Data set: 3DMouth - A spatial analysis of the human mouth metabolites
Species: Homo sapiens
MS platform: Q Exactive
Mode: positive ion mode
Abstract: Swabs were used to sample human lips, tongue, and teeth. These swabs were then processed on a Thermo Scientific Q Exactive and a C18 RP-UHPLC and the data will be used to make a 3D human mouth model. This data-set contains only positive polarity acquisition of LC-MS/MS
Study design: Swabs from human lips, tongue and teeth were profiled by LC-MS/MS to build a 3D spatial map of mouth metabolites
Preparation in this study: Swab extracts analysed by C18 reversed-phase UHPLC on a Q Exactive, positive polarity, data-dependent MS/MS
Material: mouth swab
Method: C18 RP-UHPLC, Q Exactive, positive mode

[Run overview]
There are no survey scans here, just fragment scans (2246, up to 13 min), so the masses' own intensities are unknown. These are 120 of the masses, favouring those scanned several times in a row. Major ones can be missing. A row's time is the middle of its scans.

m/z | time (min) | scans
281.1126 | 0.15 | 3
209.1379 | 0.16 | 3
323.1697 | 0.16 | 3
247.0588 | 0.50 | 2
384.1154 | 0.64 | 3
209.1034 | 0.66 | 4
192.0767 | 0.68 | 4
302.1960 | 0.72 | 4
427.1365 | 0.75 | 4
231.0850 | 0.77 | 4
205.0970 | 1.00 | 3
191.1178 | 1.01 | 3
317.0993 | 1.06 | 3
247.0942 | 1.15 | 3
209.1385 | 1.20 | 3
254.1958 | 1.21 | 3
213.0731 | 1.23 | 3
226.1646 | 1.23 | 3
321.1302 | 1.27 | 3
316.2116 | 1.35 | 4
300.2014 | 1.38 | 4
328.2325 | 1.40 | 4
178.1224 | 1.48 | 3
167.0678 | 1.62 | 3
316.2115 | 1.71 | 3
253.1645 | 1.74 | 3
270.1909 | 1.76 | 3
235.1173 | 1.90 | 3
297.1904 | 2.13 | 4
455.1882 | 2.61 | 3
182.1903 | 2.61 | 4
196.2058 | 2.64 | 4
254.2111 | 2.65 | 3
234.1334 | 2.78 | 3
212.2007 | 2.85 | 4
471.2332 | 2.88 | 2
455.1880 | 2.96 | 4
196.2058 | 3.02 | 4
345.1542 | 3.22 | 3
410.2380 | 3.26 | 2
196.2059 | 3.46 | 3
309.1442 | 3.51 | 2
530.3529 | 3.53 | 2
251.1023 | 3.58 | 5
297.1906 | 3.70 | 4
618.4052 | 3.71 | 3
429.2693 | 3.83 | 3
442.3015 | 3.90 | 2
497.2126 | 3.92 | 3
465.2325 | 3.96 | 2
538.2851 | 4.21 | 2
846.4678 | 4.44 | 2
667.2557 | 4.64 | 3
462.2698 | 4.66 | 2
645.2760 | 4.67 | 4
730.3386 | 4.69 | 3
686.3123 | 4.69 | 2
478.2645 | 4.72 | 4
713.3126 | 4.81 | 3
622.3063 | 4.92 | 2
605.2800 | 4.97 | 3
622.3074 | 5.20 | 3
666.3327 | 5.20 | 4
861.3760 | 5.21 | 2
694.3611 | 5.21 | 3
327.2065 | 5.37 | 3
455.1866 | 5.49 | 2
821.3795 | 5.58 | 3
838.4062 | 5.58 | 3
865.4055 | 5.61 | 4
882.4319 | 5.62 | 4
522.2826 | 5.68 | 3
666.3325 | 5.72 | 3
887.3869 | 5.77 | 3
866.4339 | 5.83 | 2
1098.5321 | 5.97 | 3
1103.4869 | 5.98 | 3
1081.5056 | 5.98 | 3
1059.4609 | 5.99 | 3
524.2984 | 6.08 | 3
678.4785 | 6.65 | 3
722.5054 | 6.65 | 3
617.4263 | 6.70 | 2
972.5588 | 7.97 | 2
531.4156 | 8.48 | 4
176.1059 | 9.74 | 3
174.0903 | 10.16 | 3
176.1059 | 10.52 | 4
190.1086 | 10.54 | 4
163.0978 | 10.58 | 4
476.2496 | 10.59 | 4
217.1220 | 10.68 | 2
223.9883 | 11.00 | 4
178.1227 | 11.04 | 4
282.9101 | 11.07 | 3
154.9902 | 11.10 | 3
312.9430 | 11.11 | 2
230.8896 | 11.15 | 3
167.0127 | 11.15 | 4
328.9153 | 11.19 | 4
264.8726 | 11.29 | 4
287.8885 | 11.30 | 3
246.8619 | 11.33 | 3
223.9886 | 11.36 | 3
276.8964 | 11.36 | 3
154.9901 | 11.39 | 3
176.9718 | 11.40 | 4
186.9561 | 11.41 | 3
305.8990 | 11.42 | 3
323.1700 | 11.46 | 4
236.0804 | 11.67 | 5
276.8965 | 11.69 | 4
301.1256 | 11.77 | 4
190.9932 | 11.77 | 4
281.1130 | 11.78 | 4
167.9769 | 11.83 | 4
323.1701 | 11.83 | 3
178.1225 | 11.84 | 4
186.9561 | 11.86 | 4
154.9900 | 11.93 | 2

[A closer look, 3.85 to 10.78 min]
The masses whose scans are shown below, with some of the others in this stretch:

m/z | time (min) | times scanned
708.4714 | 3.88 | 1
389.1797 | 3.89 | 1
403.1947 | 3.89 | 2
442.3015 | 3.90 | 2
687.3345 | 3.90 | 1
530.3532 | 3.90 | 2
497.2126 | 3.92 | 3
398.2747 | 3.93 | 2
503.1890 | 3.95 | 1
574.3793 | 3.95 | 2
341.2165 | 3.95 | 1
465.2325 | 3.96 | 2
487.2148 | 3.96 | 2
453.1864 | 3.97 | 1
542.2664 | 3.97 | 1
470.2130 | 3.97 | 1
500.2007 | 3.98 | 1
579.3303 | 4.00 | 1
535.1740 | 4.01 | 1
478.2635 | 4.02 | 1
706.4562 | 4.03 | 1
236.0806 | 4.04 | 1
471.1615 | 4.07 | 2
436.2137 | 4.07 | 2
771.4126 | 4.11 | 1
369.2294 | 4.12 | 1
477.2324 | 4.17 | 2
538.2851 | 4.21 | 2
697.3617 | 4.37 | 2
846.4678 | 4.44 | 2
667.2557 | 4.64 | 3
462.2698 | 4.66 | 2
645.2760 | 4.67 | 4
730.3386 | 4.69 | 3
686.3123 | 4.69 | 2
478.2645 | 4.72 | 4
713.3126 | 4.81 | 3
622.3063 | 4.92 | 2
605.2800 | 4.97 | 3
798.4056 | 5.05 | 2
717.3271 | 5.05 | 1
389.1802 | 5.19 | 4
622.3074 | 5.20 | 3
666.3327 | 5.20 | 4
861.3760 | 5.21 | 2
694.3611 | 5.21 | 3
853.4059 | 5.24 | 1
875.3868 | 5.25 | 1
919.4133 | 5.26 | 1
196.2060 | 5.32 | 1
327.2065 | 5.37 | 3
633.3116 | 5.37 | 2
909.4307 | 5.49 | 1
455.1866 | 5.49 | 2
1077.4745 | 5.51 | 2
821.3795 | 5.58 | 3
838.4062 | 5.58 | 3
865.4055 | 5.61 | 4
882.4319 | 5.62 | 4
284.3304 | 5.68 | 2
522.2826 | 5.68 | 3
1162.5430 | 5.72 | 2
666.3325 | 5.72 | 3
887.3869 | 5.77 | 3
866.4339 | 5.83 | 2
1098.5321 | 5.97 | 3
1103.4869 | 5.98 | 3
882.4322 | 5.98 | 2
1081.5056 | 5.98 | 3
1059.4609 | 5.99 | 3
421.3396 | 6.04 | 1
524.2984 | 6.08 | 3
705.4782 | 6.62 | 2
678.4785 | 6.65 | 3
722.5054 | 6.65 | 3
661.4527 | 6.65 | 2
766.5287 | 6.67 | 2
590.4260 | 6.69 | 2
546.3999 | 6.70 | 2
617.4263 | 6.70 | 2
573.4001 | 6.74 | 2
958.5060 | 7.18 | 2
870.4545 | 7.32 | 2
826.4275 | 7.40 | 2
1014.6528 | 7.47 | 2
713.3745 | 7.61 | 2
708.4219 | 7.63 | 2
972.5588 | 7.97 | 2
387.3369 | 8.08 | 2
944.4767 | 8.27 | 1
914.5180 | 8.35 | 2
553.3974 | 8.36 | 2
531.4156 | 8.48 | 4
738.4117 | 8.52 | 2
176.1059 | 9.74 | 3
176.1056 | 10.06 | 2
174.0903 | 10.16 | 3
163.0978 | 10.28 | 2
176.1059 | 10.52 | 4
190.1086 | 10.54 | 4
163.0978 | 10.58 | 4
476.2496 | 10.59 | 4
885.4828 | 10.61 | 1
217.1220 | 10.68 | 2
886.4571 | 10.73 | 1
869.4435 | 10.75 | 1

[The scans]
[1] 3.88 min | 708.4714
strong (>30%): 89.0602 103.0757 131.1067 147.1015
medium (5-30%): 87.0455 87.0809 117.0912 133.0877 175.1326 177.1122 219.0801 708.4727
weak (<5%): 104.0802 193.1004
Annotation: Ion C32H70NO15+, likely [M+NH4]+ of C32H66O15; structure open. Class: Organooxygen compounds.
Peak assignments: 87.0809 C5H11O+; 89.0602 C4H9O2+; 103.0757 C5H11O2+; 117.0912 C6H13O2+; 131.1067 C7H15O2+; 147.1015 C7H15O3+; 175.1326 C9H19O3+; 177.1122 C8H17O4+; 219.0801 C16H11O+; 708.4727 precursor

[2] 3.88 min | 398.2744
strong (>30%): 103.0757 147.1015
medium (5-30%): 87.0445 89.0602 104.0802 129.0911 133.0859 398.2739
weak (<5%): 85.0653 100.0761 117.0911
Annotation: Tentatively C=CCOCCOCCOCCOCCOCCOCCOCCOC (C18H36O8, [M+NH4]+). Class: Organooxygen compounds.
Peak assignments: 85.0653 C5H9O+; 87.0445 C4H7O2+; 89.0602 C4H9O2+; 103.0757 C5H11O2+; 117.0911 C6H13O2+; 129.0911 C7H13O2+; 147.1015 C7H15O3+; 398.2739 precursor
Structure candidates for C18H36O8 [M+NH4]+, most likely first: C=CCOCCOCCOCCOCCOCCOCCOCCOC: 0.68; other: 0.32

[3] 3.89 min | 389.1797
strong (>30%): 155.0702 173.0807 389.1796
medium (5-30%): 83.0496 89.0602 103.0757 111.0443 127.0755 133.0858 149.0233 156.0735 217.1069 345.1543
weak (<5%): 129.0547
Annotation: Tentatively 1,4,7,14,17-pentaoxacyclotricosane-8,13,18,23-tetrone, O=C1CCCCC(=O)OCCOC(=O)CCCCC(=O)OCCOCCO1 (C18H28O9, [M+H]+).
Peak assignments: 83.0496 C5H7O+; 89.0602 C4H9O2+; 103.0757 C5H11O2+; 111.0443 C6H7O2+; 127.0755 C7H11O2+; 129.0547 C6H9O3+; 149.0233 C8H5O3+; 217.1069 C10H17O5+; 345.1543 C16H25O8+ loss of C2H4O; 389.1796 precursor
Structure candidates for C18H28O9 [M+H]+, most likely first: 1,4,7,14,17-pentaoxacyclotricosane-8,13,18,23-tetrone, O=C1CCCCC(=O)OCCOC(=O)CCCCC(=O)OCCOCCO1: 0.65; other: 0.35

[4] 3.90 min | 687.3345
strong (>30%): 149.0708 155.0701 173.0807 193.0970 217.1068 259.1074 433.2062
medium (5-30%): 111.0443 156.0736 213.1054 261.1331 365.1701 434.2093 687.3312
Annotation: Tentative composition C32H51N2O14+.
Peak assignments: 111.0443 C6H7O2+; 149.0708 C8H9N2O+; 193.0970 C10H13N2O2+; 217.1068 C10H17O5+; 259.1074 C14H15N2O3+; 261.1331 C12H21O6+; 365.1701 C18H25N2O6+; 433.2062 C20H33O10+; 687.3312 precursor

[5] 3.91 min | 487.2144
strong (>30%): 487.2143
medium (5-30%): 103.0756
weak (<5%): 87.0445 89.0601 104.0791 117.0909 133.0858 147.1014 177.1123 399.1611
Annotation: Ion C21H36NaO11+, likely [M+Na]+ of C21H36O11; structure open. Another ion of the same compound would help confirm this.
Peak assignments: 87.0445 C4H7O2+; 89.0601 C4H9O2+; 103.0756 C5H11O2+; 117.0909 C6H13O2+; 147.1014 C7H15O3+; 177.1123 C8H17O4+; 487.2143 precursor

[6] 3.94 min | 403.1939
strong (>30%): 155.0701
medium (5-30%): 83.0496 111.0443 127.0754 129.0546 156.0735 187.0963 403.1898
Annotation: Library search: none. Tentative formulas, best first: C23H31O4S+, score 0.32. Small ions: 111.0443 C6H7O2+, 83.0496 C5H7O+.

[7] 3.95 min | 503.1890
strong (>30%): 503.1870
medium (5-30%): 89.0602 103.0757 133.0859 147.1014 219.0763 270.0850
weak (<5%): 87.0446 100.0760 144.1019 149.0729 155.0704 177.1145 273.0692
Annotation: Elutes with scan 5, and the two masses fit one molecule, C21H36O11, as [M+Na]+ there and [M+K]+ here. So this ion is probably C21H36KO11+.
Peak assignments: 87.0446 C4H7O2+; 89.0602 C4H9O2+; 103.0757 C5H11O2+; 147.1014 C7H15O3+; 149.0729 C8H14K+; 273.0692 C17H14KO+; 503.1870 precursor

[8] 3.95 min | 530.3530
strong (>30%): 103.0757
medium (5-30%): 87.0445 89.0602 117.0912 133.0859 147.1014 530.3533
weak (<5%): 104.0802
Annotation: Tentatively C=CCOCCOCCOCCOCCOCCOCCOCCOCCOCCOCCOC (C24H48O11, [M+NH4]+). Class: Organooxygen compounds.
Peak assignments: 87.0445 C4H7O2+; 89.0602 C4H9O2+; 103.0757 C5H11O2+; 117.0912 C6H13O2+; 147.1014 C7H15O3+; 530.3533 precursor
Structure candidates for C24H48O11 [M+NH4]+, most likely first: C=CCOCCOCCOCCOCCOCCOCCOCCOCCOCCOCCOC: 0.55; C=COCCCOCCOCCOCCOCCOCCOCCOCCOCCOCCOC: 0.03; other: 0.42

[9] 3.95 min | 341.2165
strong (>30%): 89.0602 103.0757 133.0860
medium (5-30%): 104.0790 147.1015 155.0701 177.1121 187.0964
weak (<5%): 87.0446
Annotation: [M+H]+ of C15H32O8; a weak lead is COCCOCCOCCOCCOCCOCCOCCO or something close to it. Class: Organooxygen compounds.
Peak assignments: 87.0446 C4H7O2+; 89.0602 C4H9O2+; 103.0757 C5H11O2+; 147.1015 C7H15O3+; 177.1121 C8H17O4+; 187.0964 C9H15O4+
Structure candidates for C15H32O8 [M+H]+, most likely first: COCCOCCOCCOCCOCCOCCOCCO: 0.49; other: 0.51

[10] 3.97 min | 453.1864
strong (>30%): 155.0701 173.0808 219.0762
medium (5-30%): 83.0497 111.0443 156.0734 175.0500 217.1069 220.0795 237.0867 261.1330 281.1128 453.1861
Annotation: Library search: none. Tentative formulas, best first: C21H29N2O9+, score 0.80. If right, neutral C21H28N2O9, [M+H]+. If C21H29N2O9+: assigned product ions: 281.1128 C13H17N2O5+, 261.1330 C12H21O6+, 237.0867 C11H13N2O4+, 219.0762 C11H11N2O3+, 217.1069 C10H17O5+, 175.0500 C9H7N2O2+, 111.0443 C6H7O2+, 83.0497 C5H7O+.

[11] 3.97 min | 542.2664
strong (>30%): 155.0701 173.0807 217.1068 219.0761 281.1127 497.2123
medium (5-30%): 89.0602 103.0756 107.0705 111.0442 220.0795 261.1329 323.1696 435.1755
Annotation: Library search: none. No confident formula. Small ions: 107.0705 C4H11O3+, 103.0756 C5H11O2+, 89.0602 C4H9O2+.

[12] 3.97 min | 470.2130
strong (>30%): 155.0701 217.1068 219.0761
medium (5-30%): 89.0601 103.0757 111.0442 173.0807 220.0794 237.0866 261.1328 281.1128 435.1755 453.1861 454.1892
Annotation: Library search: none. Tentative formulas, best first: C21H32N3O9+, score 0.89. If C21H32N3O9+: fragments: 453.1861 C21H29N2O9+, 435.1755 C21H27N2O8+, 281.1128 C13H17N2O5+, 237.0866 C11H13N2O4+, 219.0761 C11H11N2O3+, 217.1068 C10H17O5+, 111.0442 C6H7O2+, 103.0757 C5H11O2+, 89.0601 C4H9O2+. Precursor loses NH3 to 453.1861.

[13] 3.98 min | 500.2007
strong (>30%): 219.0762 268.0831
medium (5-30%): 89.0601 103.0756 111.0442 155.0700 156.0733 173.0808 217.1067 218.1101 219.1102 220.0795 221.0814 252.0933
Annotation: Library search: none. No confident formula. Small ions: 103.0756 C5H11O2+, 89.0601 C4H9O2+.

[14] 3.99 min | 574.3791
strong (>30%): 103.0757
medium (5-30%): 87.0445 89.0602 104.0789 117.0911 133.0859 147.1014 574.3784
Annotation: Tentatively C=CCOCCOCCOCCOCCOCCOCCOCCOCCOCCOCCOCCOC (C26H52O12, [M+NH4]+). Class: Organooxygen compounds.
Peak assignments: 87.0445 C4H7O2+; 89.0602 C4H9O2+; 103.0757 C5H11O2+; 117.0911 C6H13O2+; 147.1014 C7H15O3+; 574.3784 precursor
Structure candidates for C26H52O12 [M+NH4]+, most likely first: C=CCOCCOCCOCCOCCOCCOCCOCCOCCOCCOCCOCCOC: 0.50; COCCOCCOCCOCCOCCOCCOCCOCCOCCOCCOC1CCCCO1: 0.06; COCCOCCOCCOCCOCCOCCOCCOCCOCCOCCC(=O)OC(C)(C)C: 0.05; other: 0.39

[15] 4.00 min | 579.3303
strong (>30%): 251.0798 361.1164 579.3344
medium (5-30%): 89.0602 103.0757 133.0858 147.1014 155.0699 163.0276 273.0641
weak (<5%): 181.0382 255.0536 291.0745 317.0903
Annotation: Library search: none. No confident formula. Small ions: 103.0757 C5H11O2+, 89.0602 C4H9O2+.

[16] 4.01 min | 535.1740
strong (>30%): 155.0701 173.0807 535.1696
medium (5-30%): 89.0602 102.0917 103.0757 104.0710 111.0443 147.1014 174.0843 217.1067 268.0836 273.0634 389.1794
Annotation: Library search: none. Tentative formulas, best first: C25H31N2O9S+, score 0.09. Small ions: 104.0710 C4H10NO2+, 103.0757 C5H11O2+, 102.0917 C5H12NO+, 89.0602 C4H9O2+.

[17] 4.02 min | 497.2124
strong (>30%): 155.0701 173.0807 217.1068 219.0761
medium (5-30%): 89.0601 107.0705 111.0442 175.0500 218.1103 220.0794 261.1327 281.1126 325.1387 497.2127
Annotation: Probably not a sample metabolite as such: magnesium adduct ion, MgC17H37N4O9S+.

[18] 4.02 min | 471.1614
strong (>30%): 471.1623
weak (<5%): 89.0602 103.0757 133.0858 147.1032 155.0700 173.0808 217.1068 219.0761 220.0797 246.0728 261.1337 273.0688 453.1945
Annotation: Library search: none. No confident formula. Small ions: 103.0757 C5H11O2+, 89.0602 C4H9O2+.

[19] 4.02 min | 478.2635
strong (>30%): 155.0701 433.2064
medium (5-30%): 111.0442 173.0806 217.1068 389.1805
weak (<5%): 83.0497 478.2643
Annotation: Tentative composition C22H40NO10+. Another ion of the same compound would help confirm this.
Peak assignments: 83.0497 C5H7O+; 111.0442 C6H7O2+; 217.1068 C10H17O5+; 389.1805 C18H29O9+ loss of C4H11NO; 433.2064 C20H33O10+ loss of C2H7N; 478.2643 precursor

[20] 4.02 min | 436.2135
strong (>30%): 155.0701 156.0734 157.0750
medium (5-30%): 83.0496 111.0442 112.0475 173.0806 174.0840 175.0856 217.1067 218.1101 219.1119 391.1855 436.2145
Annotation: Probably not a sample metabolite as such: magnesium adduct ion, MgC16H34N3O9+.

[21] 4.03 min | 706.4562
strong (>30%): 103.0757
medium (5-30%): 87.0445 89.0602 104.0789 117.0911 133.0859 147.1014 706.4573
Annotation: Tentative composition C32H68NO15+.
Peak assignments: 87.0445 C4H7O2+; 89.0602 C4H9O2+; 103.0757 C5H11O2+; 117.0911 C6H13O2+; 147.1014 C7H15O3+; 706.4573 precursor

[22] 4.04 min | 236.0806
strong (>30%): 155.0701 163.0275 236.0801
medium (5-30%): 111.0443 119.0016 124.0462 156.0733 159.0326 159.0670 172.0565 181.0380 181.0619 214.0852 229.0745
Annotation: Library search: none. No confident formula. Small ions: 111.0443 C6H7O2+.

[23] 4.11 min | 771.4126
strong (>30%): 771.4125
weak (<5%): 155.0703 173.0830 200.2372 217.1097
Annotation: Tentative composition C34H68KO16+. Another ion of the same compound would help confirm this.

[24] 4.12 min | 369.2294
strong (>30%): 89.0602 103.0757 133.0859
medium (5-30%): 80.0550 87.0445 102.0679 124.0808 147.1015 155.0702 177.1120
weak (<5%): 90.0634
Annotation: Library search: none. No confident formula. Small ions: 103.0757 C5H11O2+, 89.0602 C4H9O2+, 87.0445 C4H7O2+.

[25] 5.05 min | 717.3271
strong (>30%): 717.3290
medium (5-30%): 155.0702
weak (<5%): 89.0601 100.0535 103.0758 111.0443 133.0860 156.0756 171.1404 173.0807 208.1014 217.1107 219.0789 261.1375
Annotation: Tentative composition C32H54NaO16+. Another ion of the same compound would help confirm this.
Peak assignments: 89.0601 C4H9O2+; 103.0758 C5H11O2+; 111.0443 C6H7O2+; 717.3290 precursor

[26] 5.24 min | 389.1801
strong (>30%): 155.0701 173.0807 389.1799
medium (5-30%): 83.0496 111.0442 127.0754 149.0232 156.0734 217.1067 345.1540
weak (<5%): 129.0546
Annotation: Tentatively 1,4,7,14,17-pentaoxacyclotricosane-8,13,18,23-tetrone, O=C1CCCCC(=O)OCCOC(=O)CCCCC(=O)OCCOCCO1 (C18H28O9, [M+H]+).
Peak assignments: 83.0496 C5H7O+; 111.0442 C6H7O2+; 127.0754 C7H11O2+; 129.0546 C6H9O3+; 149.0232 C8H5O3+; 217.1067 C10H17O5+; 345.1540 C16H25O8+ loss of C2H4O; 389.1799 precursor
Structure candidates for C18H28O9 [M+H]+, most likely first: 1,4,7,14,17-pentaoxacyclotricosane-8,13,18,23-tetrone, O=C1CCCCC(=O)OCCOC(=O)CCCCC(=O)OCCOCCO1: 0.65; other: 0.35

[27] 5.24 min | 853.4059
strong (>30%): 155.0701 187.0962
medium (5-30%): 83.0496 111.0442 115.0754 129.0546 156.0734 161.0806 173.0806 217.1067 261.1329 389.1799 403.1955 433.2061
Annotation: Tentative composition C39H65O20+.
Peak assignments: 83.0496 C5H7O+; 111.0442 C6H7O2+; 115.0754 C6H11O2+; 129.0546 C6H9O3+; 161.0806 C7H13O4+; 187.0962 C9H15O4+; 217.1067 C10H17O5+; 261.1329 C12H21O6+; 389.1799 C18H29O9+; 403.1955 C19H31O9+; 433.2061 C20H33O10+
Structure candidates for C39H64O20 [M+H]+, most likely first: COC(=O)CCCCC(=O)OCCOCCOC(=O)CCCCC(=O)OCCOCCOC(=O)CCCCC(=O)OCCOCCOC(=O)CCCCC(=O)OCCO (in silico): 0.11; other: 0.89

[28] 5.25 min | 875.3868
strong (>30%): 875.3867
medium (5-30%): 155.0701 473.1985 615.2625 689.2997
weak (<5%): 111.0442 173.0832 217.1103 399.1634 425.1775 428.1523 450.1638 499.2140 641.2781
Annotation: Tentative composition C39H64NaO20+.
Peak assignments: 111.0442 C6H7O2+; 399.1634 C17H28NaO9+; 499.2140 C22H36NaO11+; 615.2625 C27H44NaO14+; 641.2781 C29H46NaO14+; 875.3867 precursor

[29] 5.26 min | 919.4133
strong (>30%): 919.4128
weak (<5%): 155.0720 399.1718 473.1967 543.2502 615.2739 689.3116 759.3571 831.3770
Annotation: Ion C41H68NaO21+, likely [M+Na]+ of C41H68O21; structure open. Another ion of the same compound would help confirm this.
Peak assignments: 615.2739 C22H47O19+; 689.3116 C25H53O21+; 919.4128 precursor

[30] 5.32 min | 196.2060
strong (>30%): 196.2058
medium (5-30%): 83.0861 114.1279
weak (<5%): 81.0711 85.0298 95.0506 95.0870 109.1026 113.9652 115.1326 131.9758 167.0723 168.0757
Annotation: Tentatively N,N-Dicyclohexylmethylamine, CN(C1CCCCC1)C1CCCCC1 (C13H25N, [M+H]+). The call may need more than this one scan.
Peak assignments: 81.0711 C6H9+; 83.0861 C6H11+; 114.1279 C7H16N+ loss of C6H10; 196.2058 precursor
Structure candidates for C13H25N [M+H]+, most likely first: N,N-Dicyclohexylmethylamine, CN(C1CCCCC1)C1CCCCC1: 0.62; N-hept-6-enylcyclohexanamine, C=CCCCCCNC1CCCCC1: 0.04; other: 0.34

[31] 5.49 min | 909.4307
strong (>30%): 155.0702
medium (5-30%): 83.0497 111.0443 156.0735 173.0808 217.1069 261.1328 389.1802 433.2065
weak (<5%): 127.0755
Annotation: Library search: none. No confident formula. Small ions: 111.0443 C6H7O2+, 83.0497 C5H7O+.

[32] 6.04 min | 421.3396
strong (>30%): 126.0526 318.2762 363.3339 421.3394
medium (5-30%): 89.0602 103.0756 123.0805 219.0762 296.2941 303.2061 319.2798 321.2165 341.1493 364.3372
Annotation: [M+Na]+ of C23H46N2O3; a weak lead is pendecamaine, CCCCCCCCCCCCCCCC(=O)NCCC[N+](C)(C)CC(=O)[O-] or something close to it.
Peak assignments: 103.0756 C5H11O2+; 123.0805 C8H11O+; 126.0526 C4H9NNaO2+; 296.2941 C19H38NO+; 318.2762 C19H37NNaO+; 321.2165 C16H30N2NaO3+; 363.3339 C21H44N2NaO+ loss of C2H2O2; 421.3394 precursor

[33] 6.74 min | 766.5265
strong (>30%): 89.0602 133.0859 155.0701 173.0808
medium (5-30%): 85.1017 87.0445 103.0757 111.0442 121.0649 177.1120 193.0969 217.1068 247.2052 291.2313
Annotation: Tentative composition C39H76NO13+. Another ion of the same compound would help confirm this.
Peak assignments: 85.1017 C6H13+; 87.0445 C4H7O2+; 89.0602 C4H9O2+; 103.0757 C5H11O2+; 111.0442 C6H7O2+; 121.0649 C8H9O+; 177.1120 C8H17O4+; 217.1068 C10H17O5+; 247.2052 C17H27O+; 291.2313 C19H31O2+

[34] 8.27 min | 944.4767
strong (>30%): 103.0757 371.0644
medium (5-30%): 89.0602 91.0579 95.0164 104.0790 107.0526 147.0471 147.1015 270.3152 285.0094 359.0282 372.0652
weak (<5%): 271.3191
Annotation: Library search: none. No confident formula. Small ions: 103.0757 C5H11O2+, 89.0602 C4H9O2+.

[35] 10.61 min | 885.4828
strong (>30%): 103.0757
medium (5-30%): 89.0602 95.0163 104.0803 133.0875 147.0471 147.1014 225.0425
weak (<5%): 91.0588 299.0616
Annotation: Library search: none. No confident formula. Small ions: 103.0757 C5H11O2+, 89.0602 C4H9O2+.

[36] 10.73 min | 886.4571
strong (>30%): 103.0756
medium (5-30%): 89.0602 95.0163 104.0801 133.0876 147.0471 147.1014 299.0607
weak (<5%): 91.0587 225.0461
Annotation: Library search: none. No confident formula. Small ions: 103.0756 C5H11O2+, 89.0602 C4H9O2+.

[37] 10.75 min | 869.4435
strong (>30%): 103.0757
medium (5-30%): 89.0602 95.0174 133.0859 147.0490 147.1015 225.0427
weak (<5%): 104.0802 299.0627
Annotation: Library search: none. No confident formula. Small ions: 103.0757 C5H11O2+, 89.0602 C4H9O2+.

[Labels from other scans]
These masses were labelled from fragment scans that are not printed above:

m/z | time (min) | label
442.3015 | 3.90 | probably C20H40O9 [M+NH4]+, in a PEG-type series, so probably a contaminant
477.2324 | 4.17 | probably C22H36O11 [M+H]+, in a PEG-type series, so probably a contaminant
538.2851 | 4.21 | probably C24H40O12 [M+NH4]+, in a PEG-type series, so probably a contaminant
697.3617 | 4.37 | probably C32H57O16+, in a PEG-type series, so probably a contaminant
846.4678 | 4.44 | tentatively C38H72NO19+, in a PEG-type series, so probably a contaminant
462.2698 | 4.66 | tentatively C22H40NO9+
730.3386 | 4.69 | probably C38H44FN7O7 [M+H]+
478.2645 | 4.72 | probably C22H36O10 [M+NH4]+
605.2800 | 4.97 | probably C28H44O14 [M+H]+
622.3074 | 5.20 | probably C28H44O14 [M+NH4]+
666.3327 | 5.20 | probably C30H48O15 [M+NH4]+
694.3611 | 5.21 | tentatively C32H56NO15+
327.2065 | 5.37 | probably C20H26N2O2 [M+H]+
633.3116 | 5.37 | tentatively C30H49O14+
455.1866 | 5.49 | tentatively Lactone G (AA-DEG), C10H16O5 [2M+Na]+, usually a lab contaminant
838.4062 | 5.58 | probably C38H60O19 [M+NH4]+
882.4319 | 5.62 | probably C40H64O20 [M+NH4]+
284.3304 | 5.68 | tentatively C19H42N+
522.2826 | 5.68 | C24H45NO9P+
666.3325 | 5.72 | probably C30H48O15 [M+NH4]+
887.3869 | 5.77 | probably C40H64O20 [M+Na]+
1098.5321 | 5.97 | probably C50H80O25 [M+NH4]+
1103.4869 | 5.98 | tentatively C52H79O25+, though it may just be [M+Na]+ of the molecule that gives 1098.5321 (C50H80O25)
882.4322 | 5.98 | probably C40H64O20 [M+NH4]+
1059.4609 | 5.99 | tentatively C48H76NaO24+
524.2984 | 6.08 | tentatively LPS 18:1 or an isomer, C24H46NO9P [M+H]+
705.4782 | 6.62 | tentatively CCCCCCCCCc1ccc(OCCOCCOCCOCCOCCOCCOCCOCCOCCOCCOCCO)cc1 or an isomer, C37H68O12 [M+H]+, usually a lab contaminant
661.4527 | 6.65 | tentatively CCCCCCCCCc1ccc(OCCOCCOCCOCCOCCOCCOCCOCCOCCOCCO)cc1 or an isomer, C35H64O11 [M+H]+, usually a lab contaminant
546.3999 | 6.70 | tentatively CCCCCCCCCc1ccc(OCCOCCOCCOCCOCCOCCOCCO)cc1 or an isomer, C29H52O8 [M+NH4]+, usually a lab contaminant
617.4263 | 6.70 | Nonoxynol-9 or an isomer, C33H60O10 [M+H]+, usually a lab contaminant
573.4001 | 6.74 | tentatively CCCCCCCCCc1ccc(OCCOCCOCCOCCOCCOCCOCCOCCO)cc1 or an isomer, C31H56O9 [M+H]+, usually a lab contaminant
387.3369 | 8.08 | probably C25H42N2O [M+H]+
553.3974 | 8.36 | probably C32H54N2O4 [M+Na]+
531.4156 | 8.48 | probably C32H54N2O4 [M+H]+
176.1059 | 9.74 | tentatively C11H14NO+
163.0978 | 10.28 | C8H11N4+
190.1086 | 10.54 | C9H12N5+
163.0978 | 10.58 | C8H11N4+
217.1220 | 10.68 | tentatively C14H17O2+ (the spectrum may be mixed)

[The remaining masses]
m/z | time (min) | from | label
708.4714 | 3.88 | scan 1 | probably C32H66O15 [M+NH4]+, in a PEG-type series, so probably a contaminant
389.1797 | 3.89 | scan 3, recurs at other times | tentatively 1,4,7,14,17-pentaoxacyclotricosane-8,13,18,23-tetrone, C18H28O9 [M+H]+, usually a lab contaminant (perhaps background, or a peak's tail)
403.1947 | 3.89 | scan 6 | unknown
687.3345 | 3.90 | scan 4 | tentatively C32H51N2O14+
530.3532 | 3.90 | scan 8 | tentatively C=CCOCCOCCOCCOCCOCCOCCOCCOCCOCCOCCOC, C24H48O11 [M+NH4]+, usually a lab contaminant
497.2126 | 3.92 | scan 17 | probably a magnesium adduct ion
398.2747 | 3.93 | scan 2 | tentatively C=CCOCCOCCOCCOCCOCCOCCOCCOC, C18H36O8 [M+NH4]+, usually a lab contaminant
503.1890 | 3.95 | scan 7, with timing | probably [M+K]+ of the molecule that gives 487.2148 (C21H36O11)
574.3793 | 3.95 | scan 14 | tentatively C=CCOCCOCCOCCOCCOCCOCCOCCOCCOCCOCCOCCOC, C26H52O12 [M+NH4]+, usually a lab contaminant
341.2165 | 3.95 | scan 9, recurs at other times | tentatively COCCOCCOCCOCCOCCOCCOCCO or an isomer, C15H32O8 [M+H]+, usually a lab contaminant (perhaps background, or a peak's tail)
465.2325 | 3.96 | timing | probably [M+H]+ of the molecule that gives 487.2148 (C21H36O11)
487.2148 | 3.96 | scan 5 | probably C21H36O11 [M+Na]+
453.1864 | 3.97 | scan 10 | unknown
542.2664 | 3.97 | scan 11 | unknown
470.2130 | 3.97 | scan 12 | unknown
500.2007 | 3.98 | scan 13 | unknown
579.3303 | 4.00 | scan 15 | unknown
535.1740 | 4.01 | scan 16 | unknown
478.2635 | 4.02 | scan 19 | tentatively C22H40NO10+
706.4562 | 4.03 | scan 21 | tentatively C32H68NO15+, in a PEG-type series, so probably a contaminant
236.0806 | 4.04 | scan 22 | unknown
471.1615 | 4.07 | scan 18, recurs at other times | unknown (perhaps background, or a peak's tail)
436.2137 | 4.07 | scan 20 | probably a magnesium adduct ion
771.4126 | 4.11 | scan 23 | tentatively C34H68KO16+
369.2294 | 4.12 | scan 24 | unknown
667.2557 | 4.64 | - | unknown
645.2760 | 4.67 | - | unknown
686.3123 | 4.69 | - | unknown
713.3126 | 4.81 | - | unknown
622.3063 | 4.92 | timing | probably [M+NH4]+ of the molecule that gives 605.2800 (C28H44O14)
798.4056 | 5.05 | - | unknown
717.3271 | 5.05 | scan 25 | tentatively C32H54NaO16+
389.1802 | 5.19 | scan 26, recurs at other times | tentatively 1,4,7,14,17-pentaoxacyclotricosane-8,13,18,23-tetrone, C18H28O9 [M+H]+, usually a lab contaminant (perhaps background, or a peak's tail)
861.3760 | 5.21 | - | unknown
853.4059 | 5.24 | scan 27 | tentatively C39H65O20+
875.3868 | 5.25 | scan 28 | tentatively C39H64NaO20+
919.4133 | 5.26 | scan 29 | probably C41H68O21 [M+Na]+
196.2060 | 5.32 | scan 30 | tentatively N,N-Dicyclohexylmethylamine, C13H25N [M+H]+, usually a lab contaminant
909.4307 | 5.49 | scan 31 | unknown
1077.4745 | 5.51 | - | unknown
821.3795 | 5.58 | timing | probably [M+H]+ of the molecule that gives 838.4062 (C38H60O19)
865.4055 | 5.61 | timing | probably [M+H]+ of the molecule that gives 882.4319 (C40H64O20)
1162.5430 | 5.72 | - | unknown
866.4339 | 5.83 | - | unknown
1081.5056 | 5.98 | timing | probably [M+H]+ of the molecule that gives 1098.5321 (C50H80O25)
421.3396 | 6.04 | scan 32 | tentatively pendecamaine or an isomer, C23H46N2O3 [M+Na]+, usually a lab contaminant
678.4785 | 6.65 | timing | probably [M+NH4]+ of the molecule that gives 661.4527 (C35H64O11), usually a lab contaminant
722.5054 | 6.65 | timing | probably [M+NH4]+ of the molecule that gives 705.4782 (C37H68O12), usually a lab contaminant
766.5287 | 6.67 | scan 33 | tentatively C39H76NO13+
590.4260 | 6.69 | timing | probably [M+NH4]+ of the molecule that gives 573.4001 (tentatively CCCCCCCCCc1ccc(OCCOCCOCCOCCOCCOCCOCCOCCO)cc1 or an isomer), usually a lab contaminant
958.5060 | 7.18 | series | likely an ethoxylated polymer, in a series 44.026 Da apart in neutral mass
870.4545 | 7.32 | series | likely an ethoxylated polymer, in a series 44.026 Da apart in neutral mass
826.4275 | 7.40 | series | likely an ethoxylated polymer, in a series 44.026 Da apart in neutral mass
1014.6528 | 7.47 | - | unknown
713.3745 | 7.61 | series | likely an ethoxylated polymer, in a series 44.026 Da apart in neutral mass
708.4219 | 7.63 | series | likely an ethoxylated polymer, in a series 44.026 Da apart in neutral mass
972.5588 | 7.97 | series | likely an ethoxylated polymer, in a series 44.026 Da apart in neutral mass
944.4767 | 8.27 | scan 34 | unknown
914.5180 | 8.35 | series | likely an ethoxylated polymer, in a series 44.026 Da apart in neutral mass
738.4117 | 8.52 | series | likely an ethoxylated polymer, in a series 44.026 Da apart in neutral mass
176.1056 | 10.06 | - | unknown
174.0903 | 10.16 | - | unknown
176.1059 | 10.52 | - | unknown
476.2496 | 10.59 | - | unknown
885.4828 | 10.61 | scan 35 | unknown
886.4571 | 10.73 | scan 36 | unknown
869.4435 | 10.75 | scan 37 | unknown

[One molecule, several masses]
- At 3.96 min, 3 masses probably come from one molecule, C21H36O11: 487.2148 [M+Na]+, 465.2325 [M+H]+ and 503.1890 [M+K]+.
- At 4.97 min, 2 masses probably come from one molecule, C28H44O14: 605.2800 [M+H]+ and 622.3063 [M+NH4]+.
- At 5.58 min, 2 masses probably come from one molecule, C38H60O19: 838.4062 [M+NH4]+ and 821.3795 [M+H]+.
- At 5.62 min, 2 masses probably come from one molecule, C40H64O20: 882.4319 [M+NH4]+ and 865.4055 [M+H]+.
- At 5.97 min, 2 masses probably come from one molecule, C50H80O25: 1098.5321 [M+NH4]+ and 1081.5056 [M+H]+.
- At 6.62 min, 2 masses probably come from one molecule, tentatively CCCCCCCCCc1ccc(OCCOCCOCCOCCOCCOCCOCCOCCOCCOCCOCCO)cc1 or an isomer (C37H68O12), usually a lab contaminant: 705.4782 [M+H]+ and 722.5054 [M+NH4]+.
- At 6.65 min, 2 masses probably come from one molecule, tentatively CCCCCCCCCc1ccc(OCCOCCOCCOCCOCCOCCOCCOCCOCCOCCO)cc1 or an isomer (C35H64O11), usually a lab contaminant: 661.4527 [M+H]+ and 678.4785 [M+NH4]+.
- At 6.74 min, 2 masses probably come from one molecule, tentatively CCCCCCCCCc1ccc(OCCOCCOCCOCCOCCOCCOCCOCCO)cc1 or an isomer (C31H56O9), usually a lab contaminant: 573.4001 [M+H]+ and 590.4260 [M+NH4]+.